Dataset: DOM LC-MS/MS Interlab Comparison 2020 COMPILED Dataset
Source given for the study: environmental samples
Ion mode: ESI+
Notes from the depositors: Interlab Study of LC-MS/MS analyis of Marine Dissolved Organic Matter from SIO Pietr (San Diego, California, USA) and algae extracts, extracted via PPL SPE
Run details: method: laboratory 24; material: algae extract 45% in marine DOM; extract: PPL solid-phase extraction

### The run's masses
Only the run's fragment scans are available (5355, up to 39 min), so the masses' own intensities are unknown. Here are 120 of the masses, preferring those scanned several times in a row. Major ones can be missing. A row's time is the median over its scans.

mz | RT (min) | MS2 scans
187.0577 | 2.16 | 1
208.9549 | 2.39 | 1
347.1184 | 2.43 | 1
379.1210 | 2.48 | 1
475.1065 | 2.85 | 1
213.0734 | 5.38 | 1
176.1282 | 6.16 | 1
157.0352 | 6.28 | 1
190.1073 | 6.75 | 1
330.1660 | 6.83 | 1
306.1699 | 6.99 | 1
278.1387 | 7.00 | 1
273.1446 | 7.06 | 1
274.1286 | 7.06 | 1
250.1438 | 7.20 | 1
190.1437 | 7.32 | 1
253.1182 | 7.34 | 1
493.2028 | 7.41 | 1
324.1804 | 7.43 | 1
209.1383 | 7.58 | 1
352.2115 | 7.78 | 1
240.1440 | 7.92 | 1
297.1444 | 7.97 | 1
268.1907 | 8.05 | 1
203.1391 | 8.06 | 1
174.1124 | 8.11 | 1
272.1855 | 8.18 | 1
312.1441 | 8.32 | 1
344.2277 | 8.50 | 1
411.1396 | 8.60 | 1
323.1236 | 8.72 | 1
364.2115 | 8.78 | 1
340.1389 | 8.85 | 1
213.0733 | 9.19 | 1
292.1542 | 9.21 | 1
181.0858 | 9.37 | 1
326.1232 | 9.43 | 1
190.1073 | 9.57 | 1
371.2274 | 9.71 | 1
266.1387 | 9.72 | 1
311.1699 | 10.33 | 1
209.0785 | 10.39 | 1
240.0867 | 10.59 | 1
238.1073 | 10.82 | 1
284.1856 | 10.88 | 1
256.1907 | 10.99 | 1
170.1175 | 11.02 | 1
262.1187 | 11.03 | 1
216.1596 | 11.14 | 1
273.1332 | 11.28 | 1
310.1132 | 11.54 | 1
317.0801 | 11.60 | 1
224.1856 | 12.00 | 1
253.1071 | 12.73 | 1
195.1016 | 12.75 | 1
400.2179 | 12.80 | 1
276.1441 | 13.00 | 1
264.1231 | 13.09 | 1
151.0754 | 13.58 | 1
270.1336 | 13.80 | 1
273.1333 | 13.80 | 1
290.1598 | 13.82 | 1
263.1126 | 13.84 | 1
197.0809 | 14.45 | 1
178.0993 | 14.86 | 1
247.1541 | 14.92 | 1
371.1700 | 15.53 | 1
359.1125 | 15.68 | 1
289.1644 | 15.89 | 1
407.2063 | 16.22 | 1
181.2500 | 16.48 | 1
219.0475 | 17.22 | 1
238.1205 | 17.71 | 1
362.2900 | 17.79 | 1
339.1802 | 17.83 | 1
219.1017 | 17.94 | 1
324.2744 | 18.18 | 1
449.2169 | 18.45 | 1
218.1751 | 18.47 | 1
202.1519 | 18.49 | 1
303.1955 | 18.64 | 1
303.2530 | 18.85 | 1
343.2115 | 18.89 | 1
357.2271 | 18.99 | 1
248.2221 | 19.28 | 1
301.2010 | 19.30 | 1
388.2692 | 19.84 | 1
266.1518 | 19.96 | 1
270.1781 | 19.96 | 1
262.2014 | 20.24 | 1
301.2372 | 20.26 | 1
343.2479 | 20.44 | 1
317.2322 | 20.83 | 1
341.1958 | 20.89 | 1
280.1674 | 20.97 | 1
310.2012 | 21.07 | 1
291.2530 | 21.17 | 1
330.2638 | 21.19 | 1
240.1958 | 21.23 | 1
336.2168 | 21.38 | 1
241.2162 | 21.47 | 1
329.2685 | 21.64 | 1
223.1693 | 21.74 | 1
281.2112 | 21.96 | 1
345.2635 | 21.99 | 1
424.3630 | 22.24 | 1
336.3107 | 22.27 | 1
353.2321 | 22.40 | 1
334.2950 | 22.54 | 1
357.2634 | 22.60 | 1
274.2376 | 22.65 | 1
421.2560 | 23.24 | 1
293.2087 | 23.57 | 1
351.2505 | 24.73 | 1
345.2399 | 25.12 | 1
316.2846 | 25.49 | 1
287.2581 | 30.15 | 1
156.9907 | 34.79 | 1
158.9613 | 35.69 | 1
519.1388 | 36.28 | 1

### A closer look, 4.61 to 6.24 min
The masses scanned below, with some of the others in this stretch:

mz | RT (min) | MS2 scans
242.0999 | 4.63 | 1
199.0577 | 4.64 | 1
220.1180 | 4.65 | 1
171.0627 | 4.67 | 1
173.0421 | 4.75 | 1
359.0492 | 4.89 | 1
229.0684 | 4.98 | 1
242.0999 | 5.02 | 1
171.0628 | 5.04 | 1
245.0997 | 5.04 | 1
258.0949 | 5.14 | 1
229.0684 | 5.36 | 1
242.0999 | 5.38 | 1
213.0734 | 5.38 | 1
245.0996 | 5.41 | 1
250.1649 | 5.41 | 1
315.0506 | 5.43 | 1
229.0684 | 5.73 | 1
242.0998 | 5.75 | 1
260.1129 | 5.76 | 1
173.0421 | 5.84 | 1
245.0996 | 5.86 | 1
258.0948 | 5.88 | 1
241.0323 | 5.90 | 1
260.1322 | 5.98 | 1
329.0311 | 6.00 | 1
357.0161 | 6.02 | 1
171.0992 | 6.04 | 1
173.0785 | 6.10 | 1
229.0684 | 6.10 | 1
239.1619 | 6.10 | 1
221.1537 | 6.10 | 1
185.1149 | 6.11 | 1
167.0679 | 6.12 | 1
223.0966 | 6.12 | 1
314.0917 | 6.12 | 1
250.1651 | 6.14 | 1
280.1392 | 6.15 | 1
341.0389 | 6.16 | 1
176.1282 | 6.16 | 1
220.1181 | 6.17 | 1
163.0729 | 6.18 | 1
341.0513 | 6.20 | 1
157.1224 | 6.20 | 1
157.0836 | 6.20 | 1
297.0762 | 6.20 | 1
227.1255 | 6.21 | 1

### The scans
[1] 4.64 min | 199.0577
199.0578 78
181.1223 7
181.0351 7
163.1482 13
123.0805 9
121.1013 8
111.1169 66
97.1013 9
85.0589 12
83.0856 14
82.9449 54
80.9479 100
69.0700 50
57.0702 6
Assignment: Ion formula probably C7H12NaO5+. Some main peaks are unassigned, so the spectrum may be mixed.

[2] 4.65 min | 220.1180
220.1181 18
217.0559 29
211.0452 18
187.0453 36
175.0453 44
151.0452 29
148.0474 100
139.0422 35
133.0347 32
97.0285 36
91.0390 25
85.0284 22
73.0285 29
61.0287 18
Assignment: Ion formula probably C9H18NO5+. Some main peaks are unassigned, so the spectrum may be mixed.

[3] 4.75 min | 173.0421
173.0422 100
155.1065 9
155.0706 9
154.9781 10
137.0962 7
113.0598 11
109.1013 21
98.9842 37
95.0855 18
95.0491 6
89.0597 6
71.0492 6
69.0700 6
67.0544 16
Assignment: By mass alone: 89.0597 C4H9O2+, 71.0492 C4H7O+. Formula: undetermined. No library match.

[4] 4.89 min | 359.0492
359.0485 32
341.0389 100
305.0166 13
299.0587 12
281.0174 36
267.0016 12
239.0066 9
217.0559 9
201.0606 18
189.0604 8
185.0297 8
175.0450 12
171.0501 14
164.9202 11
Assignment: Precursor loses H2O to 341.0389, 3 H2O to 305.0166. Tentative formulas, best first: C9H16N2O11P+ 0.31. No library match.

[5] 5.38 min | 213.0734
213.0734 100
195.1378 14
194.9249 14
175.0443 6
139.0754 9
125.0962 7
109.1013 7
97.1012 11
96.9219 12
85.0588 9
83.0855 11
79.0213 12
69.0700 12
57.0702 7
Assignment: Ion formula probably C8H14NaO5+. This scan alone may not settle the call.

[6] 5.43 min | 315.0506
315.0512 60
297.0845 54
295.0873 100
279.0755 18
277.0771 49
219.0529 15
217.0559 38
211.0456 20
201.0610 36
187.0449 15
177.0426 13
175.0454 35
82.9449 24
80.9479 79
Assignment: Formula: undetermined. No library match.

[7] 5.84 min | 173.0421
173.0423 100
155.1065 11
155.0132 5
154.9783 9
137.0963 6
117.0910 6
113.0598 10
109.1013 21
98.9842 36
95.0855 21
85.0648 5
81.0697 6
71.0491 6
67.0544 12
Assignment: By mass alone: 71.0491 C4H7O+. Formula: undetermined. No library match.

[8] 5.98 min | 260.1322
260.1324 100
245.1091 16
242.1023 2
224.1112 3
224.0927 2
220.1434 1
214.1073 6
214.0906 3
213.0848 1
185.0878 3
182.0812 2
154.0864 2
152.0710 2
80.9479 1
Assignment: Precursor loses 2 H2O to 224.1112, C2H6O to 214.0906. By mass alone: 154.0864 C8H12NO2+. Formula: undetermined. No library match.

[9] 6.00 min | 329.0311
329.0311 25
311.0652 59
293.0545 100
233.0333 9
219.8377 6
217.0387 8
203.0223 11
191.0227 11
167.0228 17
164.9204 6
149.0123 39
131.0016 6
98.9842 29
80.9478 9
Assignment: Reads as iron adduct ion (FeC10H15N3O6+).

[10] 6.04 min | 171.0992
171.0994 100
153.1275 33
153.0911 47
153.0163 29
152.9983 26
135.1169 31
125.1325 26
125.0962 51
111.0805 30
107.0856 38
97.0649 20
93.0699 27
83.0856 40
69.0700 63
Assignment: By mass alone: 97.0649 C6H9O+. Formula: undetermined. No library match.

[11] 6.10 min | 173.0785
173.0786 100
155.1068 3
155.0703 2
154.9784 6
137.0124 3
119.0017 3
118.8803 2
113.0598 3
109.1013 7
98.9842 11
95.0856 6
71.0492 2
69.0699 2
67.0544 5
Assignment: Ion formula probably C6H14NaO4+.

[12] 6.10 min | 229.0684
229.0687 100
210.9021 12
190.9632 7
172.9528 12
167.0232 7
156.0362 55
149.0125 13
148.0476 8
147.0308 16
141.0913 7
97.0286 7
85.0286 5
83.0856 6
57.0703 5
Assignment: Ion formula probably C8H14NaO6+. This scan alone may not settle the call.

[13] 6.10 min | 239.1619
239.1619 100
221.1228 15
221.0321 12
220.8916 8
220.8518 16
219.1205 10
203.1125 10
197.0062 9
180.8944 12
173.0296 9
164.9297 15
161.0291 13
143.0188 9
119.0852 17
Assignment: Ion formula probably C12H24NaO3+. Another ion of the same compound would help confirm this.

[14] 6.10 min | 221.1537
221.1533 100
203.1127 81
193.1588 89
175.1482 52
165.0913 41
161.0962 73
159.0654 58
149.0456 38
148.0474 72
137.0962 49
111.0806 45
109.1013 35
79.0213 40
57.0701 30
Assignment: Ion C14H21O2+, likely [M+H]+ of C14H20O2; structure open.
Peak assignments:
57.0701 C4H9+
109.1013 C8H13+
111.0806 C7H11O+
137.0962 C9H13O+ loss of C5H8O
161.0962 C11H13O+ loss of C3H8O
165.0913 C10H13O2+ loss of C4H8
175.1482 C13H19+ loss of CH2O2
193.1588 C13H21O+ loss of CO
221.1533 C14H21O2+ (precursor)

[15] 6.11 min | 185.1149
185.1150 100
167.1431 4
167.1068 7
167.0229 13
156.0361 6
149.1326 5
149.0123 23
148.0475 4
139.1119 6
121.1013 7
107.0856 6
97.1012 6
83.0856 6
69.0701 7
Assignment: Ion formula C8H18NaO3+; adduct and structure open.

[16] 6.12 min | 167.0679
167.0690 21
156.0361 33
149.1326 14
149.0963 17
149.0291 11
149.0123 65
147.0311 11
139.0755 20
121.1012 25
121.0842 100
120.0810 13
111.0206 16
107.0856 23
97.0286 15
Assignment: By mass alone: 97.0286 C5H5O2+. Formula: undetermined. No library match.

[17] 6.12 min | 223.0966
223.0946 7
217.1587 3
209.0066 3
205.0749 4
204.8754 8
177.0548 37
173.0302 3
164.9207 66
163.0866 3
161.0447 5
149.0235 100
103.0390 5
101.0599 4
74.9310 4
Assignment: Likely Diethyl phthalate, CCOC(=O)c1ccccc1C(=O)OCC (C12H14O4, [M+H]+).
Candidates for C12H14O4 [M+H]+, with the chance of each:
Diethyl phthalate, CCOC(=O)c1ccccc1C(=O)OCC 77%
something else 23%
Peak assignments:
101.0599 C5H9O2+
103.0390 C4H7O3+
149.0235 C8H5O3+ loss of C4H10O
177.0548 C10H9O3+ loss of C2H6O
223.0946 C12H15O4+ (precursor)

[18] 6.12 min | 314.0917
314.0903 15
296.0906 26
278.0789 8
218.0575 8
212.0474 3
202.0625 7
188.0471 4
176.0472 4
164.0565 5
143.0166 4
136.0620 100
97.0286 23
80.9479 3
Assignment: Ion formula probably C11H16N5O4S+. This scan alone may not settle the call.
Candidates for C11H15N5O4S [M+H]+, with the chance of each:
Nc1ncnc2c1ncn2C1OC(COCS)C(O)C1O 26%
5'-Deoxy-5'-(methylsulfinyl)adenosine, C[S+]([O-])CC1OC(n2cnc3c(N)ncnc32)C(O)C1O 5%
something else 69%
Peak assignments:
97.0286 C5H5O2+
136.0620 C5H6N5+
143.0166 C6H7O2S+
164.0565 C6H6N5O+
314.0903 C11H16N5O4S+ (precursor)

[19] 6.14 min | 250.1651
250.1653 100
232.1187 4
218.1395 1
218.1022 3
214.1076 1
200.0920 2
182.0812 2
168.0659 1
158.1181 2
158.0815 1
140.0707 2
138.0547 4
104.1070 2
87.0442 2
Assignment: Precursor loses CH4O to 218.1395, C6H10O4 to 104.1070. By mass alone: 158.1181 C8H16NO2+, 104.1070 C5H14NO+, 87.0442 C4H7O2+. Formula: undetermined. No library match.

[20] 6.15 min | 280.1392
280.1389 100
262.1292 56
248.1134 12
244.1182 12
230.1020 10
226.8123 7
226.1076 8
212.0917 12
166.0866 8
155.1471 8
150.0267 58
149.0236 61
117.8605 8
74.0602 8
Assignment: Ion formula probably C11H22NO7+.
Peak assignments:
74.0602 C3H8NO+
149.0236 C8H5O3+
166.0866 C9H12NO2+
212.0917 C10H14NO4+
226.1076 C11H16NO4+ loss of 3 H2O
230.1020 C10H16NO5+
244.1182 C11H18NO5+ loss of 2 H2O
248.1134 C10H18NO6+ loss of CH4O
262.1292 C11H20NO6+ loss of H2O
280.1389 C11H22NO7+ (precursor)

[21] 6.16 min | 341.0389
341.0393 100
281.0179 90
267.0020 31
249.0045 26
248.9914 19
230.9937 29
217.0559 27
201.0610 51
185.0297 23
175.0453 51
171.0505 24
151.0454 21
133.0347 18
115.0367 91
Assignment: Precursor loses C2H4O2 to 281.0179. Formula: undetermined. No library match.

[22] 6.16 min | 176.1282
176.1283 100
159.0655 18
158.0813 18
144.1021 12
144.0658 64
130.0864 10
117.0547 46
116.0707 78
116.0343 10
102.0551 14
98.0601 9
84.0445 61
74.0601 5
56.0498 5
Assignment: Ion C8H18NO3+, likely [M+H]+ of C8H17NO3; structure open.
Peak assignments:
56.0498 C3H6N+
74.0601 C3H8NO+
84.0445 C4H6NO+
98.0601 C5H8NO+
102.0551 C4H8NO2+ loss of C4H10O
116.0707 C5H10NO2+ loss of C3H8O
117.0547 C5H9O3+ loss of C3H9N
130.0864 C6H12NO2+ loss of C2H6O
144.1021 C7H14NO2+ loss of CH4O
176.1283 C8H18NO3+ (precursor)

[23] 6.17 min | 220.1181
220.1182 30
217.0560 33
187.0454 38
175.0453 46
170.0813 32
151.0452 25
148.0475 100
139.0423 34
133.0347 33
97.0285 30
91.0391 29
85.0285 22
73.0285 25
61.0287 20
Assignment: Ion formula probably C9H18NO5+.

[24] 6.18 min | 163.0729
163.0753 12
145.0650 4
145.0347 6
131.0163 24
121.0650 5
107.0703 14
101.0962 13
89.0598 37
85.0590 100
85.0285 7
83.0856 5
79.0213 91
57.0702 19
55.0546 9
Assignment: Ion C10H11O2+, likely [M+H]+ of C10H10O2; structure open. Some main peaks are unassigned, so the spectrum may be mixed.

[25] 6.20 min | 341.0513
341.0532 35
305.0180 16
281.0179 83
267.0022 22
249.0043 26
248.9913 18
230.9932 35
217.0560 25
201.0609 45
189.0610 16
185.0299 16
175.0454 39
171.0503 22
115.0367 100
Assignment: Ion formula probably C9H18NaO10S+.
Peak assignments:
115.0367 C3H8NaO3+
171.0503 C4H11O7+
185.0299 C4H9O8+
201.0609 C5H13O8+
217.0560 C5H13O9+
248.9913 C4H9O10S+ loss of C5H9Na
249.0043 C6H10NaO7S+ loss of C3H8O3
341.0532 C9H18NaO10S+ (precursor)

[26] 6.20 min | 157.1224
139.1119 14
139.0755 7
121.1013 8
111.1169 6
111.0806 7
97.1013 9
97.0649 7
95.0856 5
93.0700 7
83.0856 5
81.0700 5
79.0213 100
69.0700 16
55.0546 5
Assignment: Ion C9H17O2+, likely [M+H]+ of C9H16O2; structure open. Some main peaks are unassigned, so the spectrum may be mixed.

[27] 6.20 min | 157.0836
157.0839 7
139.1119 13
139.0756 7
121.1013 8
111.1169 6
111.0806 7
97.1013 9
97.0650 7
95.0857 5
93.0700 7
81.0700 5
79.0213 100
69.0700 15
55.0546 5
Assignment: Ion C6H14NaO3+, likely [M+Na]+ of C6H14O3; structure open. Some main peaks are unassigned, so the spectrum may be mixed.

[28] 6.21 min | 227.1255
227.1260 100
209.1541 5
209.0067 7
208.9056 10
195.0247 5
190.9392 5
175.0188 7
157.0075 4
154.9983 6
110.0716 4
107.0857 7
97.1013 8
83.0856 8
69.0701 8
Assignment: Ion formula C10H20NaO4+; adduct and structure open. Another ion of the same compound would help confirm this.

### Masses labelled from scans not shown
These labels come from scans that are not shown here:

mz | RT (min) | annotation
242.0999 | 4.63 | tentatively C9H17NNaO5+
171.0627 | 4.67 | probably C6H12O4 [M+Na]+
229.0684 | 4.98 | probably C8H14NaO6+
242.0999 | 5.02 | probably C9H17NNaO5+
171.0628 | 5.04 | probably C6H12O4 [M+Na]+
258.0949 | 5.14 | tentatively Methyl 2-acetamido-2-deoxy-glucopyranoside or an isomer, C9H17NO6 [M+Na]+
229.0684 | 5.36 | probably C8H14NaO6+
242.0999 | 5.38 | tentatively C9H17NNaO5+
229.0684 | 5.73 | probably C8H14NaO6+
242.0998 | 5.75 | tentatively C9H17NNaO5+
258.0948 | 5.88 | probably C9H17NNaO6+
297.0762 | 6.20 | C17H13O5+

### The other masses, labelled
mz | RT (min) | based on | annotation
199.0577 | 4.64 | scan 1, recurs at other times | tentatively C7H12NaO5+ (the spectrum may be mixed) (perhaps background, or a peak's tail)
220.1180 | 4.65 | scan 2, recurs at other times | tentatively C9H18NO5+ (the spectrum may be mixed) (perhaps background, or a peak's tail)
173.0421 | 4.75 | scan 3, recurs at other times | no label (perhaps background, or a peak's tail)
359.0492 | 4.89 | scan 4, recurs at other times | no label (perhaps background, or a peak's tail)
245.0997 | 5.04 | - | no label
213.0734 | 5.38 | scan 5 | tentatively C8H14NaO5+
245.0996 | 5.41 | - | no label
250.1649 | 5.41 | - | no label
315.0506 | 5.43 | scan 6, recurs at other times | no label (perhaps background, or a peak's tail)
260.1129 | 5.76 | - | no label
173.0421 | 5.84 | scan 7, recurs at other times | no label (perhaps background, or a peak's tail)
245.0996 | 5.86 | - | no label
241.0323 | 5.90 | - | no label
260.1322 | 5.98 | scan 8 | no label
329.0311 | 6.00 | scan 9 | probably an iron adduct ion
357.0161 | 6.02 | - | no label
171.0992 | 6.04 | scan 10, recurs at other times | no label (perhaps background, or a peak's tail)
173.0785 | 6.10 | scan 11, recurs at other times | tentatively C6H14NaO4+ (perhaps background, or a peak's tail)
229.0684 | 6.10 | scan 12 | tentatively C8H14NaO6+
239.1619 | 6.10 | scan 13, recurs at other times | tentatively C12H24NaO3+ (perhaps background, or a peak's tail)
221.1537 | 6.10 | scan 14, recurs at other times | probably C14H20O2 [M+H]+ (perhaps background, or a peak's tail)
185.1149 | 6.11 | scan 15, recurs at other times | probably C8H18NaO3+ (perhaps background, or a peak's tail)
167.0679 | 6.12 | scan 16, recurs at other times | no label (perhaps background, or a peak's tail)
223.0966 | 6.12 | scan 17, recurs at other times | likely Diethyl phthalate, C12H14O4 [M+H]+, usually a lab contaminant (perhaps background, or a peak's tail)
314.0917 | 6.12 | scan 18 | tentatively C11H16N5O4S+
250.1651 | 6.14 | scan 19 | no label
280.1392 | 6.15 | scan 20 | tentatively C11H22NO7+
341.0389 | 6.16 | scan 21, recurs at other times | no label (perhaps background, or a peak's tail)
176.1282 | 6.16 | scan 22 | probably C8H17NO3 [M+H]+
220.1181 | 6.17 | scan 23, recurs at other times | tentatively C9H18NO5+ (perhaps background, or a peak's tail)
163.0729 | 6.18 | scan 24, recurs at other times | probably C10H10O2 [M+H]+ (the spectrum may be mixed) (perhaps background, or a peak's tail)
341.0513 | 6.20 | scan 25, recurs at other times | tentatively C9H18NaO10S+ (perhaps background, or a peak's tail)
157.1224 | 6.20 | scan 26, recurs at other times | probably C9H16O2 [M+H]+ (the spectrum may be mixed) (perhaps background, or a peak's tail)
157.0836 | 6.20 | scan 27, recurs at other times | probably C6H14O3 [M+Na]+ (the spectrum may be mixed) (perhaps background, or a peak's tail)
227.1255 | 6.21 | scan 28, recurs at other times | probably C10H20NaO4+ (perhaps background, or a peak's tail)